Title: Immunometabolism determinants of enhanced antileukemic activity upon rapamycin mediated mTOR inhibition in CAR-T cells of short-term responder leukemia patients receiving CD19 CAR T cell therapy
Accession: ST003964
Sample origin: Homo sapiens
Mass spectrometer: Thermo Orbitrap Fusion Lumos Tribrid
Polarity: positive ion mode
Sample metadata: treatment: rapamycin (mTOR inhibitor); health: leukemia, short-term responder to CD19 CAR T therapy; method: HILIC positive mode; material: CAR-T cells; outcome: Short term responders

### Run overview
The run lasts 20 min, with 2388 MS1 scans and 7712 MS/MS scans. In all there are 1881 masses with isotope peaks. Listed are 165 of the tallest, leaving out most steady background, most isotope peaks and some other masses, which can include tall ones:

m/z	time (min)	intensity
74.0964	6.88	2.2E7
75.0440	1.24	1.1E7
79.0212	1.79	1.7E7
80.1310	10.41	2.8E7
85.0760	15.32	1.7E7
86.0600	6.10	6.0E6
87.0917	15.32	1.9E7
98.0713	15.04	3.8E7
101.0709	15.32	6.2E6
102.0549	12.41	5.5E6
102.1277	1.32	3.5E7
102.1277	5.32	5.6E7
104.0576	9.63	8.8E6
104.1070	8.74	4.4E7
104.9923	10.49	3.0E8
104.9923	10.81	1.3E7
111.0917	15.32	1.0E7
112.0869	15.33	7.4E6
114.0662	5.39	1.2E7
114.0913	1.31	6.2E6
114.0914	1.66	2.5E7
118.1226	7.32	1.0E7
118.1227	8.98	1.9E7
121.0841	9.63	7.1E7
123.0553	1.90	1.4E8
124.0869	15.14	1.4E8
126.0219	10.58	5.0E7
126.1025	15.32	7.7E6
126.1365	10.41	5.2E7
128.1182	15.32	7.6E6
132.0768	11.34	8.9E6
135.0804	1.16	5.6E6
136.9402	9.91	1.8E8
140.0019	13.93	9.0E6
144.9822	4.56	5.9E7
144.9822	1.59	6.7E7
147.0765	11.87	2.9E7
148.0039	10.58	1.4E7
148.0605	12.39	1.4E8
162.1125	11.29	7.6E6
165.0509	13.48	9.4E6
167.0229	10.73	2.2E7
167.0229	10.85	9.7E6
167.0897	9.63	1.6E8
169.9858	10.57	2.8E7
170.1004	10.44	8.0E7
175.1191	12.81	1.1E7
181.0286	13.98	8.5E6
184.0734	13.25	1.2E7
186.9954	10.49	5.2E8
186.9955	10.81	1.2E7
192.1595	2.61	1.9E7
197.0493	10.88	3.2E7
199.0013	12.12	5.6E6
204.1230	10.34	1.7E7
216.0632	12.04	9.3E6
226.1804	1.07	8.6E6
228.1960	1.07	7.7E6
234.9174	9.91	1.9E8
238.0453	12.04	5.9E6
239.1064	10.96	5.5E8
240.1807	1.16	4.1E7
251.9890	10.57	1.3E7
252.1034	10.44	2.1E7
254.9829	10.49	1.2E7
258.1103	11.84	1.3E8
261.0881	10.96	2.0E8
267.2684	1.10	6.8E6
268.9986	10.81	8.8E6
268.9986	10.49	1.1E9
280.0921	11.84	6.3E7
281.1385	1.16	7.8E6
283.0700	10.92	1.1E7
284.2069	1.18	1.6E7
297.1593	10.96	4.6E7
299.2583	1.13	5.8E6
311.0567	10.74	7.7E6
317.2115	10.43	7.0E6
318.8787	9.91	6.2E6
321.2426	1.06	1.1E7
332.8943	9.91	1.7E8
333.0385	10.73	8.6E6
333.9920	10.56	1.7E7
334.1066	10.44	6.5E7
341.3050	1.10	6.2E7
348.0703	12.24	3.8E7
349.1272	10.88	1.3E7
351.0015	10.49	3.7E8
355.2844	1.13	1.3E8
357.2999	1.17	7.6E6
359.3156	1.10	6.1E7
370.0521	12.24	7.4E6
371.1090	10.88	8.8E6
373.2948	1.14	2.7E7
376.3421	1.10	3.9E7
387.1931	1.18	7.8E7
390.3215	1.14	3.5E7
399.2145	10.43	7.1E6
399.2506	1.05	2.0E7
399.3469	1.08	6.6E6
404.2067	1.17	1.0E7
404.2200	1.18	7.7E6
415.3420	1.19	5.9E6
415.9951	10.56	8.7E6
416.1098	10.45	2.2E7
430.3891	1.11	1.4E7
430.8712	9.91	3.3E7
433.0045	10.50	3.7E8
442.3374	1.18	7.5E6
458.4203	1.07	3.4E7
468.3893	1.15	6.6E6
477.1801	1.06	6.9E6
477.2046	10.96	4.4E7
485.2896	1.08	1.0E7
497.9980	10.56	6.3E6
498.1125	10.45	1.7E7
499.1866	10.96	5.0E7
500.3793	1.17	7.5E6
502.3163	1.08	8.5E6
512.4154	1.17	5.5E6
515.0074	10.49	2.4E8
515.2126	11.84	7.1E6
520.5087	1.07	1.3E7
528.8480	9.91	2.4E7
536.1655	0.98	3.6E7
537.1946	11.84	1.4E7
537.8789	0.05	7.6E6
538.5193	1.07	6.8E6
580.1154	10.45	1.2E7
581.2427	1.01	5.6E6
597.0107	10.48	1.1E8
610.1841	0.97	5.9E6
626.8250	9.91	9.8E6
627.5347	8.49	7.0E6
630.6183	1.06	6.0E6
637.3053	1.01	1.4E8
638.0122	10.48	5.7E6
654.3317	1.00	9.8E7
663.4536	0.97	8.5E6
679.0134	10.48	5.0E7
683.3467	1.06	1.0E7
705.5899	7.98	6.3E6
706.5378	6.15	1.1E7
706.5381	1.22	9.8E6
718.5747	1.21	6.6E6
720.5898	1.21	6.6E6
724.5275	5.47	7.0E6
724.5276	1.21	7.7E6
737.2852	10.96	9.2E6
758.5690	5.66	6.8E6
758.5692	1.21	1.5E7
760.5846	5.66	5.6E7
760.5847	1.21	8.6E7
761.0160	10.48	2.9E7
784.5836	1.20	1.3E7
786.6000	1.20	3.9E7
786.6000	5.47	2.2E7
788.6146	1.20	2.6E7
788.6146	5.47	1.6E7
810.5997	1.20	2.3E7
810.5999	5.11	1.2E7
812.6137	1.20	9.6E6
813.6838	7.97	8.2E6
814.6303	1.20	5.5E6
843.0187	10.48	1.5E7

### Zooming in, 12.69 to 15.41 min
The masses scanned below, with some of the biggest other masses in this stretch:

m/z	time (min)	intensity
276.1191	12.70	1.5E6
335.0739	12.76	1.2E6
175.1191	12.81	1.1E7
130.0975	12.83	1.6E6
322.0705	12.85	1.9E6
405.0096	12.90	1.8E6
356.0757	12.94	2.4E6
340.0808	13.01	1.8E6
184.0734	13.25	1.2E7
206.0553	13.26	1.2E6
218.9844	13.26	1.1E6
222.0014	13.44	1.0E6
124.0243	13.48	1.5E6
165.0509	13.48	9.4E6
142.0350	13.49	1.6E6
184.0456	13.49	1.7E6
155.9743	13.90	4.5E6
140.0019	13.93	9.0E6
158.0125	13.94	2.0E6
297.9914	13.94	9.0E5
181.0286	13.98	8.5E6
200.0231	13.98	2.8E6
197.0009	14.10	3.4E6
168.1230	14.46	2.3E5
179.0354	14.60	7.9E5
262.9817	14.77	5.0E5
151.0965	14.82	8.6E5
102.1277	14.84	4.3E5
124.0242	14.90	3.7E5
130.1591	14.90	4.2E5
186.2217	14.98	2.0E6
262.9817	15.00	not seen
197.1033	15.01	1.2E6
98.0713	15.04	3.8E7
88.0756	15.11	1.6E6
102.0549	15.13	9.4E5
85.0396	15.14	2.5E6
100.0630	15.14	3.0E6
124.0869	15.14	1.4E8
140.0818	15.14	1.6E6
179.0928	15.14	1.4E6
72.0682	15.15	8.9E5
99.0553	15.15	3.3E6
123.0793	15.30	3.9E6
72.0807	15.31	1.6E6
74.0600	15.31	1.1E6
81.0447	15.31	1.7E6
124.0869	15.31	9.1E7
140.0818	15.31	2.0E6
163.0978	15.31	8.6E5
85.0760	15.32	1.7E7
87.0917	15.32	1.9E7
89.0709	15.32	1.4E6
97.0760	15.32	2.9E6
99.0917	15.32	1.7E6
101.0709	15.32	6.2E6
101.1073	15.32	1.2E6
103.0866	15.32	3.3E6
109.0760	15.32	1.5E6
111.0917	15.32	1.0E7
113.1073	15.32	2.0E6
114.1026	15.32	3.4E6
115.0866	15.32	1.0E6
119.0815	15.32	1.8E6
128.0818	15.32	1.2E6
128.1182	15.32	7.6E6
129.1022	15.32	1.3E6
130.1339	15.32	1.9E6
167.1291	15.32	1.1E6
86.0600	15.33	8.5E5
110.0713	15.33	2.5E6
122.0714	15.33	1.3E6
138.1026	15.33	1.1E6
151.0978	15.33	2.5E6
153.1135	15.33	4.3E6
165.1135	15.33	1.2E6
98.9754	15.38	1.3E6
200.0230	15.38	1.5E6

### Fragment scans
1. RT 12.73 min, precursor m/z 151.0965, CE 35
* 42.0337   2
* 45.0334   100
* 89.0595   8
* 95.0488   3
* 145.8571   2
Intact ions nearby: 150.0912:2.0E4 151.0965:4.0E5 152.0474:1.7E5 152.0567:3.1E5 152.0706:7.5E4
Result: Tentatively Triethylene glycol, OCCOCCOCCO (C6H14O4, [M+H]+). Confidence 0.56. Class: Organooxygen compounds.
Assigned peaks:
  45.0334 C2H5O+
  89.0595 C4H9O2+ (loss of C2H6O2)
Chance of each structure for C6H14O4 [M+H]+:
  Triethylene glycol, OCCOCCOCCO (0.56)
  other (0.44)

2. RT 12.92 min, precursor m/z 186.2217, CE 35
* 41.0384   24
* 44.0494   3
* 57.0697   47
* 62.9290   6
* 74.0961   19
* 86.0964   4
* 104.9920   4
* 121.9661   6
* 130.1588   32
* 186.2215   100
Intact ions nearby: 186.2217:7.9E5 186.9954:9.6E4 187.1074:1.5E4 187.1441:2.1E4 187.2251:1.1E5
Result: Ion formula C12H28N+; adduct and structure open. Confidence 1.00. Class: Organonitrogen compounds.
Assigned peaks:
  41.0384 C3H5+
  44.0494 C2H6N+
  57.0697 C4H9+
  74.0961 C4H12N+
  86.0964 C5H12N+
  130.1588 C8H20N+ (loss of C4H8)
  186.2215 C12H28N+ (precursor)

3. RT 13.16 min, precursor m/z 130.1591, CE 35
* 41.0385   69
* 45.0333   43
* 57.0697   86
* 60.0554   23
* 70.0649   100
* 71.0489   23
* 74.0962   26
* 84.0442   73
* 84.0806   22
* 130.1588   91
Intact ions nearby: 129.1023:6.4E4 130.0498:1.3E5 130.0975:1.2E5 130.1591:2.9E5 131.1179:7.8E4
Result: Ion formula C8H20N+; adduct and structure open. The spectrum may be mixed.

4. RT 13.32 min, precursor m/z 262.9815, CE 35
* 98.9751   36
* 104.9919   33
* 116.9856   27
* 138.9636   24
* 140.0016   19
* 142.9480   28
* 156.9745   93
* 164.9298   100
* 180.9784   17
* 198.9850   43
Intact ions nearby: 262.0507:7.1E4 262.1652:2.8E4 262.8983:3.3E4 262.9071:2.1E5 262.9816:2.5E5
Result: Reads as inorganic or metal-containing ion. Confidence 0.80.

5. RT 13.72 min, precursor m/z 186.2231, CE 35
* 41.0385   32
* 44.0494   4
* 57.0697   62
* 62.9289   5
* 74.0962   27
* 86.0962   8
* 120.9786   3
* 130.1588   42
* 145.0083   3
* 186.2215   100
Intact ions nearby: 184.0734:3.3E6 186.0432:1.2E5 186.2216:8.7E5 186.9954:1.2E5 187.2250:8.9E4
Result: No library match. No formula scored well. Small ions: 130.1588 C8H20N+, 86.0962 C5H12N+, 74.0962 C4H12N+, 57.0697 C4H9+, 44.0494 C2H6N+.

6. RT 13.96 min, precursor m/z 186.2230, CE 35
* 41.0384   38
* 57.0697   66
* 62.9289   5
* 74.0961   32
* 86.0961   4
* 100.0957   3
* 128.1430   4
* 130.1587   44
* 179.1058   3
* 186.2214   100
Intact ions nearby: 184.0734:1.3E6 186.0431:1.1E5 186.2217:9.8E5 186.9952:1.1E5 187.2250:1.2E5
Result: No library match. No formula scored well. Small ions: 130.1587 C8H20N+, 128.1430 C8H18N+, 86.0961 C5H12N+, 74.0961 C4H12N+, 57.0697 C4H9+.

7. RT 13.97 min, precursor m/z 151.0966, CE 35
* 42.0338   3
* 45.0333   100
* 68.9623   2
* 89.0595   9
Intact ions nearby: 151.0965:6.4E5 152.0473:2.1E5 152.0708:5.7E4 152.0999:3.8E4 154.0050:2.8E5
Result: Tentatively Triethylene glycol, OCCOCCOCCO (C6H14O4, [M+H]+). Confidence 0.56. Class: Organooxygen compounds.
Assigned peaks:
  45.0333 C2H5O+
  89.0595 C4H9O2+ (loss of C2H6O2)
Chance of each structure for C6H14O4 [M+H]+:
  Triethylene glycol, OCCOCCOCCO (0.56)
  other (0.44)

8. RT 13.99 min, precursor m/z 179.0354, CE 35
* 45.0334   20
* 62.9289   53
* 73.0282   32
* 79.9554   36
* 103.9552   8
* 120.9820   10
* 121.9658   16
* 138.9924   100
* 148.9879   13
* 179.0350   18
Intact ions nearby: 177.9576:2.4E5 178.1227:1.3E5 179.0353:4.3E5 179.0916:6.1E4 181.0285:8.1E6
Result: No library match. No formula scored well. Small ions: 73.0282 C3H5O2+, 45.0334 C2H5O+.

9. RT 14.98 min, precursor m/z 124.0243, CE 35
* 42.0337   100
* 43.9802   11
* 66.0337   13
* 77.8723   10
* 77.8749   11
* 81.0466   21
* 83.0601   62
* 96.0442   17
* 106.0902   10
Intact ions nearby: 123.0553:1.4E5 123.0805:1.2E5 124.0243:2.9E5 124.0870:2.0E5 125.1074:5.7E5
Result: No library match. No formula scored well. The spectrum may be mixed.

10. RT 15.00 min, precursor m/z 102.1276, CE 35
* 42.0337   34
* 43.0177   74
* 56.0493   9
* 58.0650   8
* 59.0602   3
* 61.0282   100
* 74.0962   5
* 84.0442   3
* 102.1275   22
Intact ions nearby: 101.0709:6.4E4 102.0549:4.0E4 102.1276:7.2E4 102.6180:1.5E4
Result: Ion formula C6H16N+; adduct and structure open. Much of the strong signal is not assigned to this ion.

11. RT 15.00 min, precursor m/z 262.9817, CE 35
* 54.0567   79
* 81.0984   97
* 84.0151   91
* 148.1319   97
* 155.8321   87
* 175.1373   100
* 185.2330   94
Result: Reads as inorganic or metal-containing ion. This scan alone may not settle the call. Confidence 0.78.

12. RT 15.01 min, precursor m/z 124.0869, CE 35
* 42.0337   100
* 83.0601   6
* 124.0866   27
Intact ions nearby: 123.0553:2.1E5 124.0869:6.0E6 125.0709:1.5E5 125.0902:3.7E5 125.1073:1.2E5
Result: Likely formula C6H9N3 ([M+H]+, ion C6H10N3+). Confidence 0.84.
Assigned peaks:
  42.0337 C2H4N+ (loss of C4H6N2)
  83.0601 C4H7N2+ (loss of C2H3N)
  124.0866 C6H10N3+ (precursor)
Chance of each structure for C6H9N3 [M+H]+:
  2,4,6-trimethyl-1,3,5-triazine, Cc1nc(C)nc(C)n1 (0.35)
  other (0.65)

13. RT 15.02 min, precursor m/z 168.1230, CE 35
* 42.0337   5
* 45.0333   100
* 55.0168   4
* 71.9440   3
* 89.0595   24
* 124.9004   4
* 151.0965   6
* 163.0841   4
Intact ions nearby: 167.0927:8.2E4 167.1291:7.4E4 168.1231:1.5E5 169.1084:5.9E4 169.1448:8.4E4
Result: [M+NH4]+ of C6H14O4; a weak lead is Triethylene glycol, OCCOCCOCCO or something close to it. Confidence 0.51. Class: Organooxygen compounds.
Assigned peaks:
  45.0333 C2H5O+
  89.0595 C4H9O2+
  151.0965 C6H15O4+ (loss of NH3)
Chance of each structure for C6H14O4 [M+NH4]+:
  Triethylene glycol, OCCOCCOCCO (0.46)
  other (0.54)

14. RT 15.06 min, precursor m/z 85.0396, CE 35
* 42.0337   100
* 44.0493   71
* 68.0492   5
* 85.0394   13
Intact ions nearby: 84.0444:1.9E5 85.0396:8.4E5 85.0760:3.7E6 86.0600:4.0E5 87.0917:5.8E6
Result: Likely formula C3H4N2O ([M+H]+, ion C3H5N2O+). Confidence 0.86. The spectrum may be mixed.
Assigned peaks:
  42.0337 C2H4N+ (loss of HNCO)
  85.0394 C3H5N2O+ (precursor)
Chance of each structure for C3H4N2O [M+H]+:
  2-methyl-1,3,4-oxadiazole, Cc1nnco1 (0.10)
  other (0.90)

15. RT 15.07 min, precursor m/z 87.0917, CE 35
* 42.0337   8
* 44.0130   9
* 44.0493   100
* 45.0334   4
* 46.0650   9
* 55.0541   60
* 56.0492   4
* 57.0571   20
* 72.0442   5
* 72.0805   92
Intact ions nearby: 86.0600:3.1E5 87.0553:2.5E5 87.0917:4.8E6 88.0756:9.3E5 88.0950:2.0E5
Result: Ion formula C4H11N2+; adduct and structure open.

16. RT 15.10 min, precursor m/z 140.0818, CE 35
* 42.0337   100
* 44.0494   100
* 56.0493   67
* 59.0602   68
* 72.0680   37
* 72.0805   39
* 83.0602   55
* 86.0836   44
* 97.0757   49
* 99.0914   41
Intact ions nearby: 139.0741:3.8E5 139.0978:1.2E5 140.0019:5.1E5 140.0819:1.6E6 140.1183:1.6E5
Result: Tentative composition C6H10N3O+. Confidence 0.88.
Assigned peaks:
  42.0337 C2H4N+ (loss of C4H6N2O)
  44.0494 C2H6N+ (loss of C4H4N2O)
  56.0493 C3H6N+ (loss of C3H4N2O)
  59.0602 C2H7N2+ (loss of C4H3NO)
  72.0805 C4H10N+ (loss of C2N2O)
  83.0602 C4H7N2+ (loss of C2H3NO)
  97.0757 C5H9N2+ (loss of HNCO)

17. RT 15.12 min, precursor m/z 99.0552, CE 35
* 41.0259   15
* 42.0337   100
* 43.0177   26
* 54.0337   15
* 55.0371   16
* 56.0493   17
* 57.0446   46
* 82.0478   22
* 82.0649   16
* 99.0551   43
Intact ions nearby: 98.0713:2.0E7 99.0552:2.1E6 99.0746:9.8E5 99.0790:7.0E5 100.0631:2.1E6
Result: Likely formula C4H6N2O ([M+H]+, ion C4H7N2O+). Confidence 0.82. The spectrum may be mixed.
Assigned peaks:
  42.0337 C2H4N+ (loss of C2H3NO)
  43.0177 C2H3O+ (loss of C2H4N2)
  54.0337 C3H4N+ (loss of CH3NO)
  56.0493 C3H6N+ (loss of HNCO)
  57.0446 C2H5N2+ (loss of C2H2O)
  99.0551 C4H7N2O+ (precursor)

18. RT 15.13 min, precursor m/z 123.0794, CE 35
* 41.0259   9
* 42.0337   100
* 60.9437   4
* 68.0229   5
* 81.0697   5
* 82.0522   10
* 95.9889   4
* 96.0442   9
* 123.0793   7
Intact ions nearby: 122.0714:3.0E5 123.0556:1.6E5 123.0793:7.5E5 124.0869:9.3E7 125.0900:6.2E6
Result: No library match. No formula scored well.

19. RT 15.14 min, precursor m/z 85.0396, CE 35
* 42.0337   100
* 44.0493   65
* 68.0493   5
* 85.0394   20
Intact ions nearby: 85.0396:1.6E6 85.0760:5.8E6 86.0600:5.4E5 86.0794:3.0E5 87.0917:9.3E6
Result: Likely formula C3H4N2O ([M+H]+, ion C3H5N2O+). Confidence 0.86. The spectrum may be mixed.
Assigned peaks:
  42.0337 C2H4N+ (loss of HNCO)
  85.0394 C3H5N2O+ (precursor)
Chance of each structure for C3H4N2O [M+H]+:
  2-methyl-1,3,4-oxadiazole, Cc1nnco1 (0.10)
  other (0.90)

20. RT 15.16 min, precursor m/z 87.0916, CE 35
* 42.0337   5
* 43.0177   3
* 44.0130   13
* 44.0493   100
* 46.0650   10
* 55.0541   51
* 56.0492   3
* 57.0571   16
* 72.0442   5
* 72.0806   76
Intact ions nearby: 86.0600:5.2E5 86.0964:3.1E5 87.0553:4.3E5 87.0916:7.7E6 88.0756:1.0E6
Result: Ion formula C4H11N2+; adduct and structure open.

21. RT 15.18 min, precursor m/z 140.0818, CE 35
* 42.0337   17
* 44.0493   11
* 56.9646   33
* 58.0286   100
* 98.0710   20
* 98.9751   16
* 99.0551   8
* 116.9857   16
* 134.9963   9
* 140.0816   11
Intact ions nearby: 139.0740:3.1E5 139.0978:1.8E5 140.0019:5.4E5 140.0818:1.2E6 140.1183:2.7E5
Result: Likely formula C6H9N3O ([M+H]+, ion C6H10N3O+). Confidence 0.78.
Assigned peaks:
  42.0337 C2H4N+ (loss of C4H6N2O)
  44.0493 C2H6N+ (loss of C4H4N2O)
  58.0286 C2H4NO+ (loss of C4H6N2)
  98.0710 C4H8N3+ (loss of C2H2O)
  99.0551 C4H7N2O+ (loss of C2H3N)
  140.0816 C6H10N3O+ (precursor)

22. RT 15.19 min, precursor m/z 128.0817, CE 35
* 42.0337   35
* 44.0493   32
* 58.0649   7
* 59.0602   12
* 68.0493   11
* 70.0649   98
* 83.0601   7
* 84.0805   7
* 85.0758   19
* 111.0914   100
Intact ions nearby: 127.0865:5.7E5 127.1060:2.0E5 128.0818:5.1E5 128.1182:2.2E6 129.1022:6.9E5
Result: Tentative composition C5H10N3O+. Confidence 0.80. The spectrum may be mixed.
Assigned peaks:
  42.0337 C2H4N+ (loss of C3H6N2O)
  44.0493 C2H6N+ (loss of C3H4N2O)
  58.0649 C3H8N+ (loss of C2H2N2O)
  59.0602 C2H7N2+ (loss of C3H3NO)
  68.0493 C4H6N+ (loss of CH4N2O)
  70.0649 C4H8N+ (loss of CH2N2O)
  83.0601 C4H7N2+ (loss of CH3NO)
  85.0758 C4H9N2+ (loss of HNCO)

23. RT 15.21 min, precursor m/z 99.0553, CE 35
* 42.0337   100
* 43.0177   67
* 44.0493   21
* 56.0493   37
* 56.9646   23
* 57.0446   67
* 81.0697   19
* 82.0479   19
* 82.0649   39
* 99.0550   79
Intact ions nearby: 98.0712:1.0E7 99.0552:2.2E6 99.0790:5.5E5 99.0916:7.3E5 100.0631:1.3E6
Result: Likely formula C4H6N2O ([M+H]+, ion C4H7N2O+). Confidence 0.89. The spectrum may be mixed.
Assigned peaks:
  42.0337 C2H4N+ (loss of C2H3NO)
  43.0177 C2H3O+ (loss of C2H4N2)
  44.0493 C2H6N+ (loss of C2HNO)
  56.0493 C3H6N+ (loss of HNCO)
  57.0446 C2H5N2+ (loss of C2H2O)
  99.0550 C4H7N2O+ (precursor)

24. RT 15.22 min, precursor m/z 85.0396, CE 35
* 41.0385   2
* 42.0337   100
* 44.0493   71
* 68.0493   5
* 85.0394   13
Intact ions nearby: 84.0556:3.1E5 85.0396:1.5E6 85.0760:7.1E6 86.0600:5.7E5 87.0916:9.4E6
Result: Likely formula C3H4N2O ([M+H]+, ion C3H5N2O+). Confidence 0.86. The spectrum may be mixed.
Assigned peaks:
  42.0337 C2H4N+ (loss of HNCO)
  85.0394 C3H5N2O+ (precursor)
Chance of each structure for C3H4N2O [M+H]+:
  2-methyl-1,3,4-oxadiazole, Cc1nnco1 (0.10)
  other (0.90)

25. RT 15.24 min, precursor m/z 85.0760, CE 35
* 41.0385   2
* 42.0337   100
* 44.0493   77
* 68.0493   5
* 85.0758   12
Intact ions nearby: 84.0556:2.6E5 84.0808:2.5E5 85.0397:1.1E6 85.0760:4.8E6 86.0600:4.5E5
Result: Ion formula C4H9N2+; adduct and structure open. Confidence 0.99.
Assigned peaks:
  42.0337 C2H4N+ (loss of C2H5N)
  44.0493 C2H6N+ (loss of C2H3N)
  68.0493 C4H6N+ (loss of NH3)
  85.0758 C4H9N2+ (precursor)

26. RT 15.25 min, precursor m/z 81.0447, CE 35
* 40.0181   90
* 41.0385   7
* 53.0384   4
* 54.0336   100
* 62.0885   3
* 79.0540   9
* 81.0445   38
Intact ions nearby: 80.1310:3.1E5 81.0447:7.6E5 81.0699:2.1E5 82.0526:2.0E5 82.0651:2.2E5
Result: Ion formula C4H5N2+; adduct and structure open. Confidence 1.00.
Assigned peaks:
  40.0181 C2H2N+ (loss of C2H3N)
  41.0385 C3H5+ (loss of CN2)
  54.0336 C3H4N+ (loss of HCN)
  81.0445 C4H5N2+ (precursor)

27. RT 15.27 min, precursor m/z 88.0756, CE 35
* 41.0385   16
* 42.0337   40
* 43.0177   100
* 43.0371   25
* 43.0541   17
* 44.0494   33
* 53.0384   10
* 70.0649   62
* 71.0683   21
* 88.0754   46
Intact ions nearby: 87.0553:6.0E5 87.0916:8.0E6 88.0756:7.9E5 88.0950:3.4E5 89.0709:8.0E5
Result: Ion formula C4H10NO+; adduct and structure open. Confidence 1.00.
Assigned peaks:
  41.0385 C3H5+ (loss of CH5NO)
  42.0337 C2H4N+ (loss of C2H6O)
  43.0177 C2H3O+ (loss of C2H7N)
  43.0541 C3H7+ (loss of CH3NO)
  44.0494 C2H6N+ (loss of C2H4O)
  53.0384 C4H5+ (loss of H2O + NH3)
  70.0649 C4H8N+ (loss of H2O)
  88.0754 C4H10NO+ (precursor)

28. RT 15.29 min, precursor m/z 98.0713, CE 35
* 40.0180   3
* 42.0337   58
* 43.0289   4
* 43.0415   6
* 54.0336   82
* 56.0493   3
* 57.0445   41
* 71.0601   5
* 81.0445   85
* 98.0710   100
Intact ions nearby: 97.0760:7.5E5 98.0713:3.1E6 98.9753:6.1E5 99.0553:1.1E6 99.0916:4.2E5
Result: Ion formula C4H8N3+; adduct and structure open. Confidence 1.00.
Assigned peaks:
  42.0337 C2H4N+ (loss of C2H4N2)
  54.0336 C3H4N+ (loss of CH4N2)
  57.0445 C2H5N2+ (loss of C2H3N)
  71.0601 C3H7N2+ (loss of HCN)
  81.0445 C4H5N2+ (loss of NH3)
  98.0710 C4H8N3+ (precursor)

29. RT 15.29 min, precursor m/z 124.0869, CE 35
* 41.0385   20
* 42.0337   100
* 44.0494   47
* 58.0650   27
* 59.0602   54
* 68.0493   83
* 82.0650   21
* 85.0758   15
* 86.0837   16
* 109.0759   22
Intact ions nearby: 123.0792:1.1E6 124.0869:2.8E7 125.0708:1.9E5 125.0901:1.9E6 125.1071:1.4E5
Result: Ion formula C6H10N3+; adduct and structure open. Confidence 0.98.
Assigned peaks:
  41.0385 C3H5+ (loss of C3H5N3)
  42.0337 C2H4N+ (loss of C4H6N2)
  44.0494 C2H6N+ (loss of C4H4N2)
  58.0650 C3H8N+ (loss of C3H2N2)
  59.0602 C2H7N2+ (loss of C4H3N)
  68.0493 C4H6N+ (loss of C2H4N2)
  82.0650 C5H8N+ (loss of CH2N2)
  85.0758 C4H9N2+ (loss of C2HN)

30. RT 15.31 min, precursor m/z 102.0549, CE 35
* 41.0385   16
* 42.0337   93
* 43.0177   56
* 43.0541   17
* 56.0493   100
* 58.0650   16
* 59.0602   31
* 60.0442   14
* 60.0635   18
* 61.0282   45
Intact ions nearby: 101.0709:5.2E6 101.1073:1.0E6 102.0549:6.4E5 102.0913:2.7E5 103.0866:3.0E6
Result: Ion formula C4H8NO2+; adduct and structure open. Confidence 1.00.
Assigned peaks:
  41.0385 C3H5+ (loss of CH3NO2)
  42.0337 C2H4N+ (loss of C2H4O2)
  43.0177 C2H3O+ (loss of C2H5NO)
  43.0541 C3H7+ (loss of CHNO2)
  56.0493 C3H6N+ (loss of CH2O2)
  58.0650 C3H8N+ (loss of CO2)
  60.0442 C2H6NO+ (loss of C2H2O)
  61.0282 C2H5O2+ (loss of C2H3N)

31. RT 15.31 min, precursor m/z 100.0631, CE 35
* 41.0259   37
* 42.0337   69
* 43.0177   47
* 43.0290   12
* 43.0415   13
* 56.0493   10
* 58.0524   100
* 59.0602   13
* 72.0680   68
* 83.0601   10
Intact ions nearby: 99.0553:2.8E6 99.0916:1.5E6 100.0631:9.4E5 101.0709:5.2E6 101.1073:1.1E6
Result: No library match. No formula scored well. Neutral losses: CO to 72.0680, C2H2O to 58.0524. Small ions: 83.0601 C4H7N2+, 59.0602 C2H7N2+, 56.0493 C3H6N+, 43.0177 C2H3O+, 42.0337 C2H4N+. The spectrum may be mixed.

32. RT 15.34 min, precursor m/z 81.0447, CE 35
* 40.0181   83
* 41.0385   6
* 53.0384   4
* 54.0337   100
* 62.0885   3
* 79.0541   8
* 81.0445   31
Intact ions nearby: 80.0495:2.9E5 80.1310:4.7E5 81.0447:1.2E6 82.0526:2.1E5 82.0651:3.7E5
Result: Ion formula C4H5N2+; adduct and structure open. Confidence 1.00.
Assigned peaks:
  40.0181 C2H2N+ (loss of C2H3N)
  41.0385 C3H5+ (loss of CN2)
  54.0337 C3H4N+ (loss of HCN)
  81.0445 C4H5N2+ (precursor)

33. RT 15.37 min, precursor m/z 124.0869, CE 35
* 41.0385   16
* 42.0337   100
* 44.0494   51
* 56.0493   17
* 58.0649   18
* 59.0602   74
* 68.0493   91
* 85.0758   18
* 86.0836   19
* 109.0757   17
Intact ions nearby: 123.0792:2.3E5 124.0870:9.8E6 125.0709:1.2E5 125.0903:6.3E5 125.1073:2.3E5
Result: Ion formula C6H10N3+; adduct and structure open. Confidence 0.98.
Assigned peaks:
  41.0385 C3H5+ (loss of C3H5N3)
  42.0337 C2H4N+ (loss of C4H6N2)
  44.0494 C2H6N+ (loss of C4H4N2)
  56.0493 C3H6N+ (loss of C3H4N2)
  58.0649 C3H8N+ (loss of C3H2N2)
  59.0602 C2H7N2+ (loss of C4H3N)
  68.0493 C4H6N+ (loss of C2H4N2)
  85.0758 C4H9N2+ (loss of C2HN)

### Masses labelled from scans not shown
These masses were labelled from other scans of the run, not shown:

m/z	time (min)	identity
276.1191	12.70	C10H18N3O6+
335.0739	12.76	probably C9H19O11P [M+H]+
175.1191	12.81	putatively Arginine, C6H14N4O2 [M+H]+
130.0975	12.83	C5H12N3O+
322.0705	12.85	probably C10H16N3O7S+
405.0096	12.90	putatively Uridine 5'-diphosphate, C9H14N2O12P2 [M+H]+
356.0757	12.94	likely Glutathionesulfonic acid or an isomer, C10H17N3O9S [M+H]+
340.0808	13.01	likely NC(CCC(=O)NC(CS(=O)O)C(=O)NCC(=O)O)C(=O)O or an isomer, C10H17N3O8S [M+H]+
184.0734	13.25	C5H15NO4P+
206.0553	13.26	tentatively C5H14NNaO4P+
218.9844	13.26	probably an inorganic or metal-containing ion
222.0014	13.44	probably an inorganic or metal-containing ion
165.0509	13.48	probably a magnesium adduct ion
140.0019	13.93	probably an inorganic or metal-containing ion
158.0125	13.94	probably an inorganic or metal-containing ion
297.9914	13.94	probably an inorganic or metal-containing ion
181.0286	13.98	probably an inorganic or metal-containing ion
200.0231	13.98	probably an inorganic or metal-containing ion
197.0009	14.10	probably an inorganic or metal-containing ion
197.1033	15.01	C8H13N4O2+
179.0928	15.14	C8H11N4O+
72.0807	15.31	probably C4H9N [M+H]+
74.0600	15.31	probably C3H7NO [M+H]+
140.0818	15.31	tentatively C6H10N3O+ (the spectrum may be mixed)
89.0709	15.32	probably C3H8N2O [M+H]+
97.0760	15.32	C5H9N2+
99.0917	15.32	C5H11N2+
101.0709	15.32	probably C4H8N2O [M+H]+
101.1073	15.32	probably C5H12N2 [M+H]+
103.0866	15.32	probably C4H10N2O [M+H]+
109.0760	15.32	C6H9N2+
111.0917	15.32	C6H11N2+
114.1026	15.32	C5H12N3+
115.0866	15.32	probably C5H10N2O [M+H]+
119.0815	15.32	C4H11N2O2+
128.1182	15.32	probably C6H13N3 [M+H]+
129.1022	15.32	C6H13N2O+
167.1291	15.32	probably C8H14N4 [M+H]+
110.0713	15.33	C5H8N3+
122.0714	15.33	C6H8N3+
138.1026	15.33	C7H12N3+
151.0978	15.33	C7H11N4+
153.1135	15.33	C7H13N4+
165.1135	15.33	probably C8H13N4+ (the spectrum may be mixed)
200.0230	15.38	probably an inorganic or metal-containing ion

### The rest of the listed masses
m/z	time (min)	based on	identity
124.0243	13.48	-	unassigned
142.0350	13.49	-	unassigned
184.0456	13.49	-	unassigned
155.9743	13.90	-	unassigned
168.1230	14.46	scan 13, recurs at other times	tentatively Triethylene glycol or an isomer, C6H14O4 [M+NH4]+, usually a lab contaminant (perhaps background, or a peak's tail)
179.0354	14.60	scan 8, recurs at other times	unassigned (perhaps background, or a peak's tail)
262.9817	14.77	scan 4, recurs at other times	probably an inorganic or metal-containing ion (perhaps background, or a peak's tail)
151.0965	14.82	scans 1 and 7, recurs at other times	tentatively Triethylene glycol, C6H14O4 [M+H]+, usually a lab contaminant (perhaps background, or a peak's tail)
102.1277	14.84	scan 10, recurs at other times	probably C6H16N+ (the spectrum may be mixed) (perhaps background, or a peak's tail)
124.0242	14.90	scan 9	unassigned
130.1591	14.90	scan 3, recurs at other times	probably C8H20N+ (the spectrum may be mixed) (perhaps background, or a peak's tail)
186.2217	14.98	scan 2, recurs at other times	C12H28N+ (perhaps background, or a peak's tail)
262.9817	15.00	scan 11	probably an inorganic or metal-containing ion (not in the survey scan, so doubtful)
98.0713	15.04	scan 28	C4H8N3+
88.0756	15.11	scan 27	C4H10NO+
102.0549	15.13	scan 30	C4H8NO2+
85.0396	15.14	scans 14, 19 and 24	probably C3H4N2O [M+H]+ (the spectrum may be mixed)
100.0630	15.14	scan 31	unassigned
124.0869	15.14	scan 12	probably C6H9N3 [M+H]+
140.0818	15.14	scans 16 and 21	probably C6H9N3O [M+H]+
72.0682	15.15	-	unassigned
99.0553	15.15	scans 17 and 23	probably C4H6N2O [M+H]+ (the spectrum may be mixed)
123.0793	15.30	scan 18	unassigned
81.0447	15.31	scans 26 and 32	C4H5N2+
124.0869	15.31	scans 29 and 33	C6H10N3+
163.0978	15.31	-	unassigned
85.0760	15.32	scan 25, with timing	probably [M+H-H2O]+ of the molecule that gives 103.0866 (C4H10N2O)
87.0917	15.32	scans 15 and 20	probably C4H11N2+
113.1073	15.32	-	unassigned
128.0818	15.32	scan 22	tentatively C5H10N3O+ (the spectrum may be mixed)
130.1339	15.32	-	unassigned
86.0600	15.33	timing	probably [M+H-NH3]+ of the molecule that gives 103.0866 (C4H10N2O)
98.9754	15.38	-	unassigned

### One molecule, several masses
- At 15.32 min, 3 masses probably come from one molecule, C4H10N2O: 103.0866 [M+H]+, 85.0760 [M+H-H2O]+ and 86.0600 [M+H-NH3]+.